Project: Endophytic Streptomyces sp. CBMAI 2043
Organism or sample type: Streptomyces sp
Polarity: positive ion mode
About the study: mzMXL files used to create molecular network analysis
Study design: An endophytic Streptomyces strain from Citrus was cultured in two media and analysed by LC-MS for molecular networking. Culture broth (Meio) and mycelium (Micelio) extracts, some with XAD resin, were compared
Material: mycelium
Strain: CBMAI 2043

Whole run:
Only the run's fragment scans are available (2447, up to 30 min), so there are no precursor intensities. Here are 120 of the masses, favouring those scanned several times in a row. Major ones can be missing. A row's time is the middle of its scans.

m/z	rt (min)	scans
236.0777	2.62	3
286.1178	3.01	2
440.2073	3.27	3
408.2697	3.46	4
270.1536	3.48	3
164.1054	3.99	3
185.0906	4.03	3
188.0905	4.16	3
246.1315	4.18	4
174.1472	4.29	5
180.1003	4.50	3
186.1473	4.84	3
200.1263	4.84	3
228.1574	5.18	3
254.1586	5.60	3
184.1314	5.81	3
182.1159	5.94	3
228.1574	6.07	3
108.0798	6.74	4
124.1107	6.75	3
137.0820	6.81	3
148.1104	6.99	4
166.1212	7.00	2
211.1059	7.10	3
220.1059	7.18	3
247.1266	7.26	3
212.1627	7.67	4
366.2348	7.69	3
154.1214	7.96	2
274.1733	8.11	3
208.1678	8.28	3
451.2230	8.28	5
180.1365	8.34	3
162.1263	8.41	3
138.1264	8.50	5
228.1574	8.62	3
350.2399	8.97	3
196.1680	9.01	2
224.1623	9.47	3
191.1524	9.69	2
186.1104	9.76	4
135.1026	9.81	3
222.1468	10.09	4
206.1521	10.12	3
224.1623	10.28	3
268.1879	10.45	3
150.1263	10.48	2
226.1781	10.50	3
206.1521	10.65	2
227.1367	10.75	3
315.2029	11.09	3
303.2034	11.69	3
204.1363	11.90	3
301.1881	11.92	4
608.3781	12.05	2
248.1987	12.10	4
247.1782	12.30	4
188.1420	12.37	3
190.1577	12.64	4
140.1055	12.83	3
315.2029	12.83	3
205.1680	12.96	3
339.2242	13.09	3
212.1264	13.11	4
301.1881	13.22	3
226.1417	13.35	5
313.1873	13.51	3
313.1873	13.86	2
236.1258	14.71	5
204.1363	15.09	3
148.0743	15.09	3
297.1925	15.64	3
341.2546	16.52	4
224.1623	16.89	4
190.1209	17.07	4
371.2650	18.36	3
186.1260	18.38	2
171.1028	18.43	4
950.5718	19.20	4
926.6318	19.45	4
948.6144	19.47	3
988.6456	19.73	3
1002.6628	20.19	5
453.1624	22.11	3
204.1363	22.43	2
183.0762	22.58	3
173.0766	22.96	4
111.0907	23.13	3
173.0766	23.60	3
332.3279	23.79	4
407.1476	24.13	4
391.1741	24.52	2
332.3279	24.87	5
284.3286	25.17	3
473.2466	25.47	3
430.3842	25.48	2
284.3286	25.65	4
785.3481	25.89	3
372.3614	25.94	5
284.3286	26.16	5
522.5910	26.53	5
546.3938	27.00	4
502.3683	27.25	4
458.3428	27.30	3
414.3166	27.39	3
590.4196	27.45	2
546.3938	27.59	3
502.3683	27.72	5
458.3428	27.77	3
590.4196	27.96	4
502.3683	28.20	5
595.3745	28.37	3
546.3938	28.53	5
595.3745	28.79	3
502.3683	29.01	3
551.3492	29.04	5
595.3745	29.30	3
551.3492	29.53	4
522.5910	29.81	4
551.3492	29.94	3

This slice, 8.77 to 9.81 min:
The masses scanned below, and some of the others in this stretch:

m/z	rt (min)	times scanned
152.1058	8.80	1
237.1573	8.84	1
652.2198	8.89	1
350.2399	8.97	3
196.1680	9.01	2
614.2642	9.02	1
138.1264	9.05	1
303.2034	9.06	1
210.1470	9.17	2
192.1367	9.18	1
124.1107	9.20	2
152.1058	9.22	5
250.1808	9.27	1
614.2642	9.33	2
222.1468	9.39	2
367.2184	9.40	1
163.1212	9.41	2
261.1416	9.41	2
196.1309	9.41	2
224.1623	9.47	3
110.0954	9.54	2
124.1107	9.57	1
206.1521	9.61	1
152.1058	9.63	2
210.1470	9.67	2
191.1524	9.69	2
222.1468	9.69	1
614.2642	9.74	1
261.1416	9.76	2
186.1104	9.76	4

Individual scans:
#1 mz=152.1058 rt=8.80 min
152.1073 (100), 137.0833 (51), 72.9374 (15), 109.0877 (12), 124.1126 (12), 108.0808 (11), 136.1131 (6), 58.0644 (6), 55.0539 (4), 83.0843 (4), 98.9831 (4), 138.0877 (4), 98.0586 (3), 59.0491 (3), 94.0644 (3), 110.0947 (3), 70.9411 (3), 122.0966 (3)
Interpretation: Likely formula C9H13NO ([M+H]+, ion C9H14NO+). Confidence 0.90.

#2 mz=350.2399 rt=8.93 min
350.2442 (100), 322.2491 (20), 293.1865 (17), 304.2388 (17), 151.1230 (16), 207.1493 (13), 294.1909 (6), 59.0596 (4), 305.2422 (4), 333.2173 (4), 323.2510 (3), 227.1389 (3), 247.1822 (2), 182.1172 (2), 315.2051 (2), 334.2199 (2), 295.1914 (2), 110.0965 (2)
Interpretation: Losses from the precursor: NH3 to 333.2173, CO to 322.2491, CH2O2 to 304.2388. Likely formula C19H31N3O3 ([M+H]+, ion C19H32N3O3+). Confidence 0.84.

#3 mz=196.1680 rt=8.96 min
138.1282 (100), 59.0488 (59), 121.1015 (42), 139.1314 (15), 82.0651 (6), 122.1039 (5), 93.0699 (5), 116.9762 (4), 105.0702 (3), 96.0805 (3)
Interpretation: Likely formula C12H21NO ([M+H]+, ion C12H22NO+). Confidence 0.79.

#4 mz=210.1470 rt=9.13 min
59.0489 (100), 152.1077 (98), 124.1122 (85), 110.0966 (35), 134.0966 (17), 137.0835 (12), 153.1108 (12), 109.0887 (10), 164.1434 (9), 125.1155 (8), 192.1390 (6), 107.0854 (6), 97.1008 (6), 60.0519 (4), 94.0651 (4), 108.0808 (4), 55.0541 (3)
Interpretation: Ion formula C12H20NO2+; adduct and structure open. Confidence 0.99.

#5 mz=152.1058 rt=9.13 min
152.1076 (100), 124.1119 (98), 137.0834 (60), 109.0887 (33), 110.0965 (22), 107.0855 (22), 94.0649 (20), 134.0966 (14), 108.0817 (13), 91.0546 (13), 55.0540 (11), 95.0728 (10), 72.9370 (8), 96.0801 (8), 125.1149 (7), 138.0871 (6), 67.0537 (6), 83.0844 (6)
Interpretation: Ion formula C9H14NO+; adduct and structure open. Confidence 1.00.

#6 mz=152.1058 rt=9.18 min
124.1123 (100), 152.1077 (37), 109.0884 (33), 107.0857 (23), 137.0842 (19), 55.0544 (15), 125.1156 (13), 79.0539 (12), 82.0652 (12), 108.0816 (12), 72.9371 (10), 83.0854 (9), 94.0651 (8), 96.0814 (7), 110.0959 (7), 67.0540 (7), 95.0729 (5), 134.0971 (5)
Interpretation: Ion formula C9H14NO+; adduct and structure open. Confidence 1.00.

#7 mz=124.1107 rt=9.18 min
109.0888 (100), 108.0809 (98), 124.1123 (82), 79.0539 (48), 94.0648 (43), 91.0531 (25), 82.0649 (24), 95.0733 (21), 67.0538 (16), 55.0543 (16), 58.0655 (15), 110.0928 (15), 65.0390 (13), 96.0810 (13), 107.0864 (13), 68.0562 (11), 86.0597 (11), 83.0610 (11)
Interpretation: Ion formula C8H14N+; adduct and structure open. Confidence 1.00.

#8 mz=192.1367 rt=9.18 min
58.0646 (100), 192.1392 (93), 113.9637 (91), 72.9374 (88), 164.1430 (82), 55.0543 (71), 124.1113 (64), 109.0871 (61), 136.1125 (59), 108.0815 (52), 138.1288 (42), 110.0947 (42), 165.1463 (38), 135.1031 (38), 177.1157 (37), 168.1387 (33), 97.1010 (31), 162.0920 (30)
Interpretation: Losses from the precursor: CO to 164.1430. Best ion formula, uncertain: C12H18NO+. Confidence 0.83.

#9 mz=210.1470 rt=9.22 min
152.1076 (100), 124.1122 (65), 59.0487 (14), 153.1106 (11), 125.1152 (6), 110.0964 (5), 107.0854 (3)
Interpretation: Ion formula C12H20NO2+; adduct and structure open. Confidence 0.99.

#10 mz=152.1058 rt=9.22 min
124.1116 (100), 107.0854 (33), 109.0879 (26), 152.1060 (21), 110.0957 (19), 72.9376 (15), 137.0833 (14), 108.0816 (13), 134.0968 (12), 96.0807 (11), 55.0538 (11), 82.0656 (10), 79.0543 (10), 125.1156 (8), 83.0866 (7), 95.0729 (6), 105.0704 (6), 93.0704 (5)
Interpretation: Ion formula C9H14NO+; adduct and structure open. Confidence 1.00.

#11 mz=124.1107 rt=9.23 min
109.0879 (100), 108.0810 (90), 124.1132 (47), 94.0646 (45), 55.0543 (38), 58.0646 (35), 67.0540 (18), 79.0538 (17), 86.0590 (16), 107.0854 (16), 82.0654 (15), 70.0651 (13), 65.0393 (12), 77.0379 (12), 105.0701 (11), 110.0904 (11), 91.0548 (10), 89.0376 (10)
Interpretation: Likely formula C8H13N ([M+H]+, ion C8H14N+). Confidence 0.95.
Ranked candidates for C8H13N [M+H]+: 2,4,6-trimethyl-3,4-dihydropyridine, CC1=CC(C)CC(C)=N1: 12%; 2,5,6-trimethyl-3,4-dihydropyridine, CC1=NC(C)=C(C)CC1: 12%; 2,2,3-trimethyl-5-methylidene-1H-pyrrole, C=C1C=C(C)C(C)(C)N1: 7%; other: 69%

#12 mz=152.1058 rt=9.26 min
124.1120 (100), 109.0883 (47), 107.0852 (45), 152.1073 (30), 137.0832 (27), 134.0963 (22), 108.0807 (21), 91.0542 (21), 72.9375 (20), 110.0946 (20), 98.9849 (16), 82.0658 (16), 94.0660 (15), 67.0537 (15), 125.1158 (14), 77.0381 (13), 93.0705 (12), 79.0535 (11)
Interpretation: Ion formula C9H14NO+; adduct and structure open. Confidence 1.00.

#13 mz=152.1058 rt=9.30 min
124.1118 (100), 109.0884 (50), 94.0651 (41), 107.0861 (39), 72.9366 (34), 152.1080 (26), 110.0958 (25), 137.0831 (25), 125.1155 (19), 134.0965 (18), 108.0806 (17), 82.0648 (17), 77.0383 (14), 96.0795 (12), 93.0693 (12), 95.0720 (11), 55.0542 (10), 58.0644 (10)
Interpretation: Ion formula C9H14NO+; adduct and structure open. Confidence 1.00.

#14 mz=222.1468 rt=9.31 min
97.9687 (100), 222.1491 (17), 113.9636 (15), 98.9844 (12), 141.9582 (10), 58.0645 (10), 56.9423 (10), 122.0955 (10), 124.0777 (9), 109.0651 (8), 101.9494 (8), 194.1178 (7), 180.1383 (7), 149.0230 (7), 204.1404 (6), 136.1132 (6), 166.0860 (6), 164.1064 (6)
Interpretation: Best ion formula, uncertain: C13H20NO2+. Much of the strong signal is not assigned to this ion.

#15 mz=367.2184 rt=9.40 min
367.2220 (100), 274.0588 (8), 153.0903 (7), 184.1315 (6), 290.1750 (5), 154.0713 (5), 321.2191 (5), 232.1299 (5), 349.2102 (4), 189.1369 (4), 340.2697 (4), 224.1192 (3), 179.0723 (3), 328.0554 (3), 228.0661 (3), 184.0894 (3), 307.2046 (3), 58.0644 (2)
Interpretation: Losses from the precursor: H2O to 349.2102. Small ions: 58.0644 C3H8N+.

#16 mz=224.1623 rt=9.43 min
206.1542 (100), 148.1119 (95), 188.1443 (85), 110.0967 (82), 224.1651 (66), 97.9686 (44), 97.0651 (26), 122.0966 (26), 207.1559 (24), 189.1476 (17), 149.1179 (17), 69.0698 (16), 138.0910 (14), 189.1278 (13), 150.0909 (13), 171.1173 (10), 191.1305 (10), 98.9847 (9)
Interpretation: Likely formula C13H21NO2 ([M+H]+, ion C13H22NO2+). Confidence 0.99.

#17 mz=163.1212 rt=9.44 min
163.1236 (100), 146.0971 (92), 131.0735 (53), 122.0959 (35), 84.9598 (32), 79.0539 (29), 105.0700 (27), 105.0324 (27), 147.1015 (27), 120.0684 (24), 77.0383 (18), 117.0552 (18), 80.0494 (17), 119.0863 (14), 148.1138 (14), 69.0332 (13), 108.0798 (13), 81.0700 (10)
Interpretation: Ion formula C10H15N2+; adduct and structure open. Confidence 0.97.

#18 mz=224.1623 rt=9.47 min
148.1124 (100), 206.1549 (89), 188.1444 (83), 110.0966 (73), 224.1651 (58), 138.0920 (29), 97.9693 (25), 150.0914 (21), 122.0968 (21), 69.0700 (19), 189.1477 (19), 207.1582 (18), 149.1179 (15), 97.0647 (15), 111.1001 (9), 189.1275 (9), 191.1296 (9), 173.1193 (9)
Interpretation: Likely formula C13H21NO2 ([M+H]+, ion C13H22NO2+). Confidence 0.98.

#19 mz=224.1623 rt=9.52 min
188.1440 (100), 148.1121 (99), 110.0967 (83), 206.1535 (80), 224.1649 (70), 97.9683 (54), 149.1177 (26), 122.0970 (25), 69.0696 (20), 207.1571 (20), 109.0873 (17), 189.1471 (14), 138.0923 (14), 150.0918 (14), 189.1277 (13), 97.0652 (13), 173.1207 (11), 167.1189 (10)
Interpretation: Likely formula C13H21NO2 ([M+H]+, ion C13H22NO2+). Confidence 0.97.

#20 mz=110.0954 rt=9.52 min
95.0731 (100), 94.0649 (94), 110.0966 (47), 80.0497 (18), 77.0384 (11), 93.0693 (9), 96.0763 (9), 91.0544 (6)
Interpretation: Ion formula C7H12N+; adduct and structure open. Confidence 1.00.

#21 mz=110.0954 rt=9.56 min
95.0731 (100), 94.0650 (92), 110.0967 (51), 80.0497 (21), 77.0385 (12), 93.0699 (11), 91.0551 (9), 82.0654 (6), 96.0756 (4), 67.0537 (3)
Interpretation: Ion formula C7H12N+; adduct and structure open. Confidence 1.00.

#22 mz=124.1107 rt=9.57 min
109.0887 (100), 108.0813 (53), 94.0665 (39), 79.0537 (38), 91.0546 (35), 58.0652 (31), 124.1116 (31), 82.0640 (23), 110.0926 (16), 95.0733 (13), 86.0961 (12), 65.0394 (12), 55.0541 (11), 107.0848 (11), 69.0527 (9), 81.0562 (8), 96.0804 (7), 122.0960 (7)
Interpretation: Likely formula C8H13N ([M+H]+, ion C8H14N+). Confidence 0.96.
Ranked candidates for C8H13N [M+H]+: 2,4,6-trimethyl-3,4-dihydropyridine, CC1=CC(C)CC(C)=N1: 12%; 2,5,6-trimethyl-3,4-dihydropyridine, CC1=NC(C)=C(C)CC1: 12%; 2,2,3-trimethyl-5-methylidene-1H-pyrrole, C=C1C=C(C)C(C)(C)N1: 7%; other: 69%

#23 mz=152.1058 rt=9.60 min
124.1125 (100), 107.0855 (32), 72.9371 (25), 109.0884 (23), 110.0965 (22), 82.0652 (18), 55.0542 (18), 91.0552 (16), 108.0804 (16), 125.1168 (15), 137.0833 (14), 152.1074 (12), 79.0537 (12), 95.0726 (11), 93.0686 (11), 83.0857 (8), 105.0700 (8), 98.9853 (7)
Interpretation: Ion formula C9H14NO+; adduct and structure open. Confidence 1.00.

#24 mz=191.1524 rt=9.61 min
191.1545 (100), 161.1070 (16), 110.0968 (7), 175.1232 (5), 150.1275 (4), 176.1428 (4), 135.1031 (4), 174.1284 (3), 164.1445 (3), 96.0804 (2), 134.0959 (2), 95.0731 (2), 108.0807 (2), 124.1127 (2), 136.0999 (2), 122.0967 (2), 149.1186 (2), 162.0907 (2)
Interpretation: Likely formula C12H18N2 ([M+H]+, ion C12H19N2+). Confidence 0.83.

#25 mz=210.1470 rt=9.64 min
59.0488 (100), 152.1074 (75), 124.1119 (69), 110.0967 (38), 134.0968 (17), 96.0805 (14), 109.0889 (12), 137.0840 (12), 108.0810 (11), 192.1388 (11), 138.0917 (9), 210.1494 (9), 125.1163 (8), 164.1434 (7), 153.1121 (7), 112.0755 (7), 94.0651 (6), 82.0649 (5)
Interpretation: Ion formula C12H20NO2+; adduct and structure open. Confidence 0.99.

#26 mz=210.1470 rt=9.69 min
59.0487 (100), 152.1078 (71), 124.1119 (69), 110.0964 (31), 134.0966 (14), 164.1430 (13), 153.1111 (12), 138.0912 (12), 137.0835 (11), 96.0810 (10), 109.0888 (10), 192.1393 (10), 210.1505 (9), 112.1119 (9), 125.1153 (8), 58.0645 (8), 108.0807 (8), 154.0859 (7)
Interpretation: Ion formula C12H20NO2+; adduct and structure open. Confidence 0.99.

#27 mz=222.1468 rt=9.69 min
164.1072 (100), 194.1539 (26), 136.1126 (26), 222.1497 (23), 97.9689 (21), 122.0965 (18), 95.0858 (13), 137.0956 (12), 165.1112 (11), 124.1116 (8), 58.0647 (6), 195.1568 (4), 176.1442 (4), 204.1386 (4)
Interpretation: Ion formula C13H20NO2+; adduct and structure open. Confidence 1.00.

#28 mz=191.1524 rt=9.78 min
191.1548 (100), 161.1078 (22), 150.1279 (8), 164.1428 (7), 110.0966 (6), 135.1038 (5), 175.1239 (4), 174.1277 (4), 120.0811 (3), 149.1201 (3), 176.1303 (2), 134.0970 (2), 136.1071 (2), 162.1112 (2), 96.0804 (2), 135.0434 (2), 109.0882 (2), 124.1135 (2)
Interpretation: Ion formula C12H19N2+; adduct and structure open. Confidence 0.96.

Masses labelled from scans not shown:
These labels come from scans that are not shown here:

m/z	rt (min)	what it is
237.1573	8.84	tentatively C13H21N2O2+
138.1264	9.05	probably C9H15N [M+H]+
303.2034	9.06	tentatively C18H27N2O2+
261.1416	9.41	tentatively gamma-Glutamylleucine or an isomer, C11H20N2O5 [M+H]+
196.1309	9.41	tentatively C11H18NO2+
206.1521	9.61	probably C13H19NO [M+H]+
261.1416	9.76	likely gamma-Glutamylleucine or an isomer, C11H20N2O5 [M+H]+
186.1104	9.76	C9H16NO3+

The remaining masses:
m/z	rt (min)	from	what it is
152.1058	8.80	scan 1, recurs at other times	probably C9H13NO [M+H]+ (perhaps background, or a peak's tail)
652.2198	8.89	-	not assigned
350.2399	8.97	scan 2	probably C19H31N3O3 [M+H]+
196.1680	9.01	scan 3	probably C12H21NO [M+H]+
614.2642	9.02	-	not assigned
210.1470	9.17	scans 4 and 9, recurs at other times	C12H20NO2+ (perhaps background, or a peak's tail)
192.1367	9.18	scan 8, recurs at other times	tentatively C12H18NO+ (perhaps background, or a peak's tail)
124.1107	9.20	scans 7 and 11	probably C8H13N [M+H]+
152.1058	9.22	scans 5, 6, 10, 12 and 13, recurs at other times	C9H14NO+ (perhaps background, or a peak's tail)
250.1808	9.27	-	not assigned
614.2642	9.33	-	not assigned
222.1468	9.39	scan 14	tentatively C13H20NO2+ (the spectrum may be mixed)
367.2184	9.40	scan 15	not assigned
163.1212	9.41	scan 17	C10H15N2+
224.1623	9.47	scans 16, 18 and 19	probably C13H21NO2 [M+H]+
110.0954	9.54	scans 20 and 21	C7H12N+
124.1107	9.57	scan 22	probably C8H13N [M+H]+
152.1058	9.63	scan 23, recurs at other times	C9H14NO+ (perhaps background, or a peak's tail)
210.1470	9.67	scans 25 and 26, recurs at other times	C12H20NO2+ (perhaps background, or a peak's tail)
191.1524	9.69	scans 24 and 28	probably C12H18N2 [M+H]+
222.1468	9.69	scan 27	C13H20NO2+
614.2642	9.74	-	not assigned